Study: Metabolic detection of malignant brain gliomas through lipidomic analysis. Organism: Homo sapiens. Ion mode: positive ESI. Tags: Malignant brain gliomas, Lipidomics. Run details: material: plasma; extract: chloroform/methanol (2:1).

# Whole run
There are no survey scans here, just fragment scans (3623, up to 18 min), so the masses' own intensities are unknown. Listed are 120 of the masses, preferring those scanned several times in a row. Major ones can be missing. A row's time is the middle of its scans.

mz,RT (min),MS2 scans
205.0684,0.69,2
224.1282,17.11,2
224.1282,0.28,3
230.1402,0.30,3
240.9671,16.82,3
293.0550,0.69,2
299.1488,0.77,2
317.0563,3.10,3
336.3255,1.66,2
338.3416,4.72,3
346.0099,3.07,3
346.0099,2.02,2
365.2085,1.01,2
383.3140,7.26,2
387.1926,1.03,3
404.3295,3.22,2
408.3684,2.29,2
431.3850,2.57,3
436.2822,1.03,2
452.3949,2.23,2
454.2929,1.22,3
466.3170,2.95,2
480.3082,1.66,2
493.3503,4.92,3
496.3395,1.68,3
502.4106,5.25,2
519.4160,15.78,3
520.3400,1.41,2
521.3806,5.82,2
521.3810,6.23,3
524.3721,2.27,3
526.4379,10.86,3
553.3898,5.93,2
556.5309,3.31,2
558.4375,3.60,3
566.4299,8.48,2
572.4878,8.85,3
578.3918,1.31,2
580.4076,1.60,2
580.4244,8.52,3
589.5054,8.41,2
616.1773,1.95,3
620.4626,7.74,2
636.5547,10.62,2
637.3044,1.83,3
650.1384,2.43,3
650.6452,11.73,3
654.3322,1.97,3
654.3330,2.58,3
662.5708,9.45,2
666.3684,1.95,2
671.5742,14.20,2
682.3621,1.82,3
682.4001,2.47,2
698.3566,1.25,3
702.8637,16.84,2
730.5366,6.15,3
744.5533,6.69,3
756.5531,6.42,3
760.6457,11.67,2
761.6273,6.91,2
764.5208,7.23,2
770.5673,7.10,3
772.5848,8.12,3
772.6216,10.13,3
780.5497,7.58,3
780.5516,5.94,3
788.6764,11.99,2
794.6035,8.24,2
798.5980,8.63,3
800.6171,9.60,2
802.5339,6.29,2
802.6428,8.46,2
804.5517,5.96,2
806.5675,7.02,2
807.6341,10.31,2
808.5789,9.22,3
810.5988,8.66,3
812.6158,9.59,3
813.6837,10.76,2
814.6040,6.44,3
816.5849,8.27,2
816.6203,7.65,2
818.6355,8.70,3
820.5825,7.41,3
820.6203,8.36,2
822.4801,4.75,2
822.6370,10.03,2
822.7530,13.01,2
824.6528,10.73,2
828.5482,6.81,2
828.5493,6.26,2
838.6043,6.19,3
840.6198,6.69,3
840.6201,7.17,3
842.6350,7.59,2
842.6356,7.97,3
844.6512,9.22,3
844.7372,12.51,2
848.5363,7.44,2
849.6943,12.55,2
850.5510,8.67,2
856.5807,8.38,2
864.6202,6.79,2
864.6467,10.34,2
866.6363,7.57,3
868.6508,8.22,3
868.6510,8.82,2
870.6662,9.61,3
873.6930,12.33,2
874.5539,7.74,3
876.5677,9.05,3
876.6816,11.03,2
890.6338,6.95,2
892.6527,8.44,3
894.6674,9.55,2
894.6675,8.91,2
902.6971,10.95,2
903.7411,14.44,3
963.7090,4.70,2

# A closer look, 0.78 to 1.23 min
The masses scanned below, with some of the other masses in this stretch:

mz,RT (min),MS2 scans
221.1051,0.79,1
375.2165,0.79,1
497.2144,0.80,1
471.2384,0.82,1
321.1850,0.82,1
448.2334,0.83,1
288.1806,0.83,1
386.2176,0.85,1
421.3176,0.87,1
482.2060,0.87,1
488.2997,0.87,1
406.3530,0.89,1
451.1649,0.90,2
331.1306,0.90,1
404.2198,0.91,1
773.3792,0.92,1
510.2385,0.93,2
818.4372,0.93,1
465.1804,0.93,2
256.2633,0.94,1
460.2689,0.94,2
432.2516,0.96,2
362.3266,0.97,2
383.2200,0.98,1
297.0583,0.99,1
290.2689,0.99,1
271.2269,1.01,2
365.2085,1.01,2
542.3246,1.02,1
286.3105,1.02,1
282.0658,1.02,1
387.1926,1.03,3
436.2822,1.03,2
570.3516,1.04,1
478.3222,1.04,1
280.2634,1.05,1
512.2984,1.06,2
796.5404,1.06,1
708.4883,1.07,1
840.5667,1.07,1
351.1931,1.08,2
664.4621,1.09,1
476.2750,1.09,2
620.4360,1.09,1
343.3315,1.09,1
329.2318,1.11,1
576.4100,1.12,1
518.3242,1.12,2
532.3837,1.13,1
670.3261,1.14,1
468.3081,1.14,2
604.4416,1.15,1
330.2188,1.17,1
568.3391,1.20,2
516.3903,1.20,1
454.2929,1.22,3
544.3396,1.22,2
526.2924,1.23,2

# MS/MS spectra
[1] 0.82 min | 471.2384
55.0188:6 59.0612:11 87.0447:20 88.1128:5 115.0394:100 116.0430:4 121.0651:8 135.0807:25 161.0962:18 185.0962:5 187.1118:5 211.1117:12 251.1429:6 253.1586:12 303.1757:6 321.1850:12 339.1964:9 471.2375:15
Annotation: Ion formula C27H35O7+; adduct and structure open. Estimated probability 0.98.
Assigned peaks: 471.2375: precursor | 339.1964: C22H27O3+ | 321.1850: C22H25O2+ | 303.1757: C22H23O+ | 253.1586: C18H21O+ | 251.1429: C18H19O+ | 211.1117: C15H15O+ | 187.1118: C13H15O+ | 185.0962: C13H13O+ | 161.0962: C11H13O+ | 135.0807: C9H11O+ | 121.0651: C8H9O+ | 115.0394: C5H7O3+ | 87.0447: C4H7O2+ | 55.0188: C3H3O+

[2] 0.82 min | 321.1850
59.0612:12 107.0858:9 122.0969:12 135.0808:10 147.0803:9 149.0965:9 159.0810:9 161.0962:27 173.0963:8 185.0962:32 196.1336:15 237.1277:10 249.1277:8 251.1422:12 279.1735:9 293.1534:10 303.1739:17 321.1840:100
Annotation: Possibly a dimer of the ion at 161.0962. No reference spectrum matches. No formula scored well. By mass alone: 122.0969 C8H12N+, 107.0858 C8H11+, 59.0612 C2H7N2+.

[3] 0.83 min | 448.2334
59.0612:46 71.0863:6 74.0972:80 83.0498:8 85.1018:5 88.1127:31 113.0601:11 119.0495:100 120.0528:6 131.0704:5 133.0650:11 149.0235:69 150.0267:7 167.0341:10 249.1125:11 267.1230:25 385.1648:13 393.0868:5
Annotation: Ion formula probably C24H34NO7+. Estimated probability 0.50.
Assigned peaks: 385.1648: C22H25O6+ | 267.1230: C14H19O5+ | 249.1125: C14H17O4+ | 167.0341: C8H7O4+ | 149.0235: C8H5O3+ | 133.0650: C9H9O+ | 131.0704: C6H11O3+ | 119.0495: C8H7O+ | 113.0601: C6H9O2+ | 85.1018: C6H13+ | 83.0498: C5H7O+ | 71.0863: C5H11+

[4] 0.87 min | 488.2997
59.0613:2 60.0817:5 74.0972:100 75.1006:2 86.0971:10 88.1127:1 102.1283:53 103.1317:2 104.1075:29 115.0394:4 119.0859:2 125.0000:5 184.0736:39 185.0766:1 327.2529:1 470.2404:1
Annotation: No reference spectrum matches. Tentative formulas, best first: C28H42NO6+, score 0.74. If C28H42NO6+: fragment formulas: 115.0394 C5H7O3+, 104.1075 C5H14NO+, 102.1283 C6H16N+, 86.0971 C5H12N+, 74.0972 C4H12N+, 60.0817 C3H10N+.

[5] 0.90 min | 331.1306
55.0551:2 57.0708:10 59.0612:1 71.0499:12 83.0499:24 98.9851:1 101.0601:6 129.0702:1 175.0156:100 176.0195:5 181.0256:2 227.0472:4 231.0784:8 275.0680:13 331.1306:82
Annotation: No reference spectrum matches. Tentative formulas, best first: C15H24O6P+, score 0.68; C20H20NaO3+, score 0.17. Top candidate: [M+H]+ of C15H23O6P. If C15H24O6P+: fragment formulas: 275.0680 C11H16O6P+, 231.0784 C10H16O4P+, 175.0156 C6H8O4P+, 101.0601 C5H9O2+, 83.0499 C5H7O+, 71.0499 C4H7O+, 57.0708 C4H9+.

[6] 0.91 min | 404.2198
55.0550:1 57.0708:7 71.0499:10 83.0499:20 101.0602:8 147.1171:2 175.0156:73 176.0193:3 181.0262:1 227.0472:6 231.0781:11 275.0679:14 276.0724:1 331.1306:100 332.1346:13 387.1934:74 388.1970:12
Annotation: Likely metal adduct ion. Estimated probability 0.57.

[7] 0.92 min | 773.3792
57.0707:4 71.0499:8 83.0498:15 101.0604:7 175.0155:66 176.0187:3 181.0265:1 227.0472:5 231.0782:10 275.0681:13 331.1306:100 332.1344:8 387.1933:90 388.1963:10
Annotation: Possibly a dimer of the ion at 387.1933. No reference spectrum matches. No formula scored well. By mass alone: 101.0604 C5H9O2+, 83.0498 C5H7O+, 71.0499 C4H7O+.

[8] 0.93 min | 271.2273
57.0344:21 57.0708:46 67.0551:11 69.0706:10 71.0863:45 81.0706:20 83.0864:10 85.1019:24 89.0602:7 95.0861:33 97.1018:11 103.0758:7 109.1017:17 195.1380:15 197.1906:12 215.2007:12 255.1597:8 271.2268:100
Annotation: Ion formula C16H31O3+; adduct and structure open. Estimated probability 1.00.
Assigned peaks: 271.2268: precursor | 215.2007: C13H27O2+ (C3H4O lost) | 197.1906: C13H25O+ (C3H6O2 lost) | 109.1017: C8H13+ | 103.0758: C5H11O2+ | 97.1018: C7H13+ | 95.0861: C7H11+ | 85.1019: C6H13+ | 83.0864: C6H11+ | 81.0706: C6H9+ | 71.0863: C5H11+ | 69.0706: C5H9+ | 67.0551: C5H7+ | 57.0708: C4H9+ | 57.0344: C3H5O+

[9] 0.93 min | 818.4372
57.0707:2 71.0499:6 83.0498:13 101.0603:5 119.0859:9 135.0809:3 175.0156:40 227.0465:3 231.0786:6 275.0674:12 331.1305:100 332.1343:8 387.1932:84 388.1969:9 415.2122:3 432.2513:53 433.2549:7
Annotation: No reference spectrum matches. No formula scored well. By mass alone: 119.0859 C9H11+, 83.0498 C5H7O+, 71.0499 C4H7O+.

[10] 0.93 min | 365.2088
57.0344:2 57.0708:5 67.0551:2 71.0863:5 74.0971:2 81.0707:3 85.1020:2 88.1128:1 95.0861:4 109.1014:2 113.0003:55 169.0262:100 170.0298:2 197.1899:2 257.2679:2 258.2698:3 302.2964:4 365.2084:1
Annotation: Ion formula C17H34O6P+; adduct and structure open. Another ion of the same compound would help confirm this. Estimated probability 0.93.
Assigned peaks: 365.2084: precursor | 169.0262: C4H10O5P+ | 113.0003: CH6O4P+ | 95.0861: C7H11+ | 71.0863: C5H11+ | 57.0708: C4H9+

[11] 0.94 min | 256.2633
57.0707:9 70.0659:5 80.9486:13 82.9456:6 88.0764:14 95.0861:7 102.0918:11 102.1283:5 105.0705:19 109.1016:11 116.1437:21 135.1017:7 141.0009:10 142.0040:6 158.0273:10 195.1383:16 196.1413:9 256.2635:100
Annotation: Ion formula probably C16H34NO+.

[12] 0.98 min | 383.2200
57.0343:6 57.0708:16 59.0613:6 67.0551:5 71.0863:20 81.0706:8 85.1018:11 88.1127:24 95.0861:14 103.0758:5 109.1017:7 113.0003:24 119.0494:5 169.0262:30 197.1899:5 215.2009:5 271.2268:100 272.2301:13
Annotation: C17H36O7P+; most likely C17H35O7P as [M+H]+. No structure assigned. Estimated probability 0.95.
Ranked candidates for C17H35O7P [M+H]+: CCCCCCCCCCCCC(=O)OCC(O)COP(=O)(O)OC (in silico) (0.15) | other (0.85)
Assigned peaks: 271.2268: C16H31O3+ | 215.2009: C13H27O2+ | 197.1899: C13H25O+ | 169.0262: C4H10O5P+ | 119.0494: C8H7O+ | 113.0003: CH6O4P+ | 109.1017: C8H13+ | 103.0758: C5H11O2+ | 95.0861: C7H11+ | 85.1018: C6H13+ | 81.0706: C6H9+ | 71.0863: C5H11+ | 67.0551: C5H7+ | 57.0708: C4H9+ | 57.0343: C3H5O+

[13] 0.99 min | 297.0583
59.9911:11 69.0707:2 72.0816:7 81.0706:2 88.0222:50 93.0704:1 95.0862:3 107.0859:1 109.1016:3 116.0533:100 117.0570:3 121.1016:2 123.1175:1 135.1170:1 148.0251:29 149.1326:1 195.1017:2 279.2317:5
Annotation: Ion formula probably C9H17N2O5S2+. A better scan would help confirm this. Estimated probability 0.80.
Assigned peaks: 116.0533: C5H10NS+ | 88.0222: C3H6NS+ | 72.0816: C4H10N+ | 59.9911: CH2NS+

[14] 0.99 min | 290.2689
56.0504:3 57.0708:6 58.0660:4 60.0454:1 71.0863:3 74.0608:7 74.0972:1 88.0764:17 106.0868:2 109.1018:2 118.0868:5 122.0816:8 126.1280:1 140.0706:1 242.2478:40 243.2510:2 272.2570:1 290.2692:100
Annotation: Ion formula C16H36NO3+; adduct and structure open. Estimated probability 0.99. Likely class: Organonitrogen compounds.
Assigned peaks: 290.2692: precursor | 242.2478: C15H32NO+ (CH4O2 lost) | 122.0816: C4H12NO3+ | 118.0868: C5H12NO2+ | 109.1018: C8H13+ | 106.0868: C4H12NO2+ | 88.0764: C4H10NO+ | 74.0608: C3H8NO+ | 71.0863: C5H11+ | 58.0660: C3H8N+ | 57.0708: C4H9+ | 56.0504: C3H6N+

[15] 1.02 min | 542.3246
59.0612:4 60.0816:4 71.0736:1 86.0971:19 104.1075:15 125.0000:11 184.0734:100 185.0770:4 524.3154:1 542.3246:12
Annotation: [M+H]+ of LPC 20:5, C28H48NO7P (rule-based lipid annotation). The chain is known only by its carbons and double bonds.
Assigned peaks: 542.3246: precursor | 184.0734: C5H15NO4P+ | 125.0000: C2H6O4P+ | 104.1075: C5H14NO+ | 86.0971: C5H12N+ | 60.0816: C3H10N+

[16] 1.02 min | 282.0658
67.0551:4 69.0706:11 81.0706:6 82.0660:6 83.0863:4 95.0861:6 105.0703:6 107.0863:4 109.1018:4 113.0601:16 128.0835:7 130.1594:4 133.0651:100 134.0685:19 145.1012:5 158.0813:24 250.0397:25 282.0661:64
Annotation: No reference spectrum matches. No formula scored well. Precursor loses CH4O to 250.0397. By mass alone: 113.0601 C6H9O2+, 105.0703 C8H9+, 95.0861 C7H11+, 82.0660 C5H8N+, 81.0706 C6H9+, 69.0706 C5H9+.

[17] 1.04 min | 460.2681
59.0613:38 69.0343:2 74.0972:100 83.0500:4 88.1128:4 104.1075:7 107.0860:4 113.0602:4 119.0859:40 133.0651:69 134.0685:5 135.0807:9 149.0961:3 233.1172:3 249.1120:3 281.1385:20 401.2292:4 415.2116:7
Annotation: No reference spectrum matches. No formula scored well. By mass alone: 119.0859 C9H11+, 104.1075 C5H14NO+, 74.0972 C4H12N+, 59.0613 C2H7N2+.

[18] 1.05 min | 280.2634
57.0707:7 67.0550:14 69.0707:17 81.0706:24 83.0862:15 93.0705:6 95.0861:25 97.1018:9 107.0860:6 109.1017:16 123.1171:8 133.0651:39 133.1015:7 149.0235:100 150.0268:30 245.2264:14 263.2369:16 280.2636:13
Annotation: Ion formula C18H34NO+; adduct and structure open. A better scan would help confirm this.

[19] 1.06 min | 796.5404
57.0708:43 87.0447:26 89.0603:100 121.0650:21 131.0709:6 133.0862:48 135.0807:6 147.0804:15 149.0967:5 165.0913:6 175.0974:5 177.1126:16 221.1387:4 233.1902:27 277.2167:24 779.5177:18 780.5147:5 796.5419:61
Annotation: C40H78NO14+; most likely C40H74O14 as [M+NH4]+. No structure assigned. Estimated probability 0.98. Likely class: Benzene and substituted derivatives.
Ranked candidates for C40H74O14 [M+NH4]+: Triton X-100.13, CC(C)(C)CC(C)(C)c1ccc(OCCOCCOCCOCCOCCOCCOCCOCCOCCOCCOCCOCCOCCO)cc1 (0.48) | CCCCCCCCc1ccc(OCCOCCOCCOCCOCCOCCOCCOCCOCCOCCOCCOCCOCCO)cc1 (0.15) | other (0.37)
Assigned peaks: 796.5419: precursor | 780.5147: C39H74NO14+ (CH4 lost) | 779.5177: C40H75O14+ (NH3 lost) | 277.2167: C18H29O2+ | 233.1902: C16H25O+ | 221.1387: C10H21O5+ | 177.1126: C8H17O4+ | 175.0974: C8H15O4+ | 165.0913: C10H13O2+ | 149.0967: C10H13O+ | 147.0804: C10H11O+ | 135.0807: C9H11O+ | 133.0862: C6H13O3+ | 131.0709: C6H11O3+ | 121.0650: C8H9O+ | 89.0603: C4H9O2+ | 87.0447: C4H7O2+ | 57.0708: C4H9+

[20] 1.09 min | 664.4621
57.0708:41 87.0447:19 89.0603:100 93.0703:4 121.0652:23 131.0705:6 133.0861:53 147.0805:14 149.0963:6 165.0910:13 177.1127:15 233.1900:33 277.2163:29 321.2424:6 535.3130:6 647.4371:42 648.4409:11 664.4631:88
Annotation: Level 3: related to the [M+NH4]+ ion of Nonoxynol-9, CCCCCCCCCc1ccc(OCCOCCOCCOCCOCCOCCOCCOCCOCCO)cc1, with +CH2O (+30.0106 Da). 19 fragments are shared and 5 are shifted. Likely C34H62O11, observed as [M+NH4]+. Treat the relationship as a lead only.
Assigned peaks: 664.4631: precursor | 647.4371: C34H63O11+ (NH3 lost) | 321.2424: C20H33O3+ | 277.2163: C18H29O2+ | 177.1127: C8H17O4+ | 165.0910: C10H13O2+ | 149.0963: C10H13O+ | 147.0805: C10H11O+ | 133.0861: C6H13O3+ | 131.0705: C6H11O3+ | 121.0652: C8H9O+ | 93.0703: C7H9+ | 89.0603: C4H9O2+ | 87.0447: C4H7O2+ | 57.0708: C4H9+

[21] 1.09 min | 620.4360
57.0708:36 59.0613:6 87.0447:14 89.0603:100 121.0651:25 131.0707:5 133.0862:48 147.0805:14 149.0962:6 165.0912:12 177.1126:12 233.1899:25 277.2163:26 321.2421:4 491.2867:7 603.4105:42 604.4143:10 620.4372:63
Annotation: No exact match. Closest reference: Nonoxynol-9, CCCCCCCCCc1ccc(OCCOCCOCCOCCOCCOCCOCCOCCOCCO)cc1 ([M+NH4]+ 634.4525), shifted by -14.0157 (-CH2). (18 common, 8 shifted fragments) That gives C32H58O10 ([M+NH4]+). Suggests one CH2 fewer (demethylated form or lower homolog). The formula is firmer than the structure.
Assigned peaks: 620.4372: precursor | 603.4105: C32H59O10+ (NH3 lost) | 491.2867: C24H43O10+ | 321.2421: C20H33O3+ | 277.2163: C18H29O2+ | 233.1899: C16H25O+ | 177.1126: C8H17O4+ | 165.0912: C10H13O2+ | 149.0962: C10H13O+ | 147.0805: C10H11O+ | 133.0862: C6H13O3+ | 131.0707: C6H11O3+ | 121.0651: C8H9O+ | 89.0603: C4H9O2+ | 87.0447: C4H7O2+ | 57.0708: C4H9+

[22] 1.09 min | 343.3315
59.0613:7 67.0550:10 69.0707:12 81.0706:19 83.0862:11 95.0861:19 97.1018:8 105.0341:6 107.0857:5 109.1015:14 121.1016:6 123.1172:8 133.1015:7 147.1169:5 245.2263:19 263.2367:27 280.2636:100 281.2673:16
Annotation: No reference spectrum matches. Tentative formulas, best first: C20H43N2O2+, score 0.40. By mass alone: 133.1015 C10H13+, 123.1172 C9H15+, 121.1016 C9H13+, 109.1015 C8H13+, 97.1018 C7H13+, 95.0861 C7H11+, 83.0862 C6H11+, 81.0706 C6H9+, 69.0707 C5H9+, 67.0550 C5H7+, 59.0613 C2H7N2+.

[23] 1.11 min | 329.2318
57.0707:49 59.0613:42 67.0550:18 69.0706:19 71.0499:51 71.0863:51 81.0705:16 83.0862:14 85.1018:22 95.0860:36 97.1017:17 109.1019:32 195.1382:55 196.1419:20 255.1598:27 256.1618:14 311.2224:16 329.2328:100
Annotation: Level 4: C18H33O5+.
Assigned peaks: 329.2328: precursor | 311.2224: C18H31O4+ (H2O lost) | 255.1598: C14H23O4+ (C4H10O lost) | 195.1382: C12H19O2+ | 109.1019: C8H13+ | 97.1017: C7H13+ | 95.0860: C7H11+ | 85.1018: C6H13+ | 83.0862: C6H11+ | 81.0705: C6H9+ | 71.0863: C5H11+ | 71.0499: C4H7O+ | 69.0706: C5H9+ | 67.0550: C5H7+ | 57.0707: C4H9+

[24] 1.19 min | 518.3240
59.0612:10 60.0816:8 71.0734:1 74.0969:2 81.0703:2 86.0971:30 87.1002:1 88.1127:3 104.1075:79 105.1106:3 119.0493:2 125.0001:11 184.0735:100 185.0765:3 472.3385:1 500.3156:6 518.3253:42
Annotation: [M+H]+ of LPC 18:3, C26H48NO7P (rule-based lipid annotation).
Assigned peaks: 518.3253: precursor | 500.3156: C26H47NO6P+ (H2O lost) | 184.0735: C5H15NO4P+ | 125.0001: C2H6O4P+ | 104.1075: C5H14NO+ | 86.0971: C5H12N+ | 60.0816: C3H10N+

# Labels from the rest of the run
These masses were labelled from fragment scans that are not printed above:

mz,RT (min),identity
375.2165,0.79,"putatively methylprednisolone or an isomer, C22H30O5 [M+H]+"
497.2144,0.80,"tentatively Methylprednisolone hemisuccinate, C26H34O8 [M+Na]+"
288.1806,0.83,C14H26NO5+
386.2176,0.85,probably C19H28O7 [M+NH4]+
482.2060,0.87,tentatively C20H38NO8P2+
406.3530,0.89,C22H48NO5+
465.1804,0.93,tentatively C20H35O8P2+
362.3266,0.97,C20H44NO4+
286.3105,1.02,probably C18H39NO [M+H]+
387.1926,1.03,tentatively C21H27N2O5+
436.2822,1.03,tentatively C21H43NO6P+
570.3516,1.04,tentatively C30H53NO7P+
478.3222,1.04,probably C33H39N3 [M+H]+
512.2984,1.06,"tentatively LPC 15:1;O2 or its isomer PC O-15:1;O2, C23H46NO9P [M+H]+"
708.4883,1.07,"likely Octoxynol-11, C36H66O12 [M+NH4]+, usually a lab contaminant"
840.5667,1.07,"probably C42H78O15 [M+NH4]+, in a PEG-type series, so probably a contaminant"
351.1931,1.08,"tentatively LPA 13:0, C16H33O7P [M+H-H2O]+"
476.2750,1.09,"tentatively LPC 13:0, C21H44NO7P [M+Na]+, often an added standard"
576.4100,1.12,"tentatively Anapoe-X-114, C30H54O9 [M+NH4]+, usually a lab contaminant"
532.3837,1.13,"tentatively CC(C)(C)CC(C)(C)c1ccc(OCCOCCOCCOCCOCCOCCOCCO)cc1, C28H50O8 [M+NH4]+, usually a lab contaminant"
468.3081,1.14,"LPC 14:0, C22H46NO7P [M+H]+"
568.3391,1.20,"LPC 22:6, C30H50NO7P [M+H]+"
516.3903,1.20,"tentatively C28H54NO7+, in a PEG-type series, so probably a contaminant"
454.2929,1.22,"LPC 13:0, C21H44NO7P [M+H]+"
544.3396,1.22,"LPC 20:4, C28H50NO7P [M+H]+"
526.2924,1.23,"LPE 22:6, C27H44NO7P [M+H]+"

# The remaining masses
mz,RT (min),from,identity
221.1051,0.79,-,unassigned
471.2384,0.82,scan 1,C27H35O7+
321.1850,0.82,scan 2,unassigned
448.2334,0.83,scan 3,tentatively C24H34NO7+
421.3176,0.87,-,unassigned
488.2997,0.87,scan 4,unassigned
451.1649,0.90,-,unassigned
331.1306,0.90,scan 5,unassigned
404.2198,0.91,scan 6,probably a metal adduct ion
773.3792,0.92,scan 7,unassigned
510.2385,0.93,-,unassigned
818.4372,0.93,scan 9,unassigned
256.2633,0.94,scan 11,tentatively C16H34NO+
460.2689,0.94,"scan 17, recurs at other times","unassigned (perhaps background, or a peak's tail)"
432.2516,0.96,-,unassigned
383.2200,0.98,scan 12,probably C17H35O7P [M+H]+
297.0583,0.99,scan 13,tentatively C9H17N2O5S2+
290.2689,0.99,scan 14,C16H36NO3+
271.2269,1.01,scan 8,C16H31O3+
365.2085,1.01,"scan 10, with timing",probably [M+H-H2O]+ of the molecule that gives 383.2200 (C17H35O7P)
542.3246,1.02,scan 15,"LPC 20:5, C28H48NO7P [M+H]+"
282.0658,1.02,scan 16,unassigned
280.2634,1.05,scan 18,probably C18H34NO+
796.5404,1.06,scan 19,"probably C40H74O14 [M+NH4]+, in a PEG-type series, so probably a contaminant"
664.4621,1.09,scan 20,"probably C34H62O11 [M+NH4]+, in a PEG-type series, so probably a contaminant"
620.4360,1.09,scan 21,"probably C32H58O10 [M+NH4]+, in a PEG-type series, so probably a contaminant"
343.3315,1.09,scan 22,unassigned
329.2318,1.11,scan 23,C18H33O5+
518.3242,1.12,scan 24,"LPC 18:3, C26H48NO7P [M+H]+"
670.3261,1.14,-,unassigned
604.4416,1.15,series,"probably an ethoxylated polymer, in a series with steps of C2H4O"
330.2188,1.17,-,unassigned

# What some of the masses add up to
- At 0.98 min, 2 masses probably come from one molecule, C17H35O7P: 383.2200 [M+H]+ and 365.2085 [M+H-H2O]+.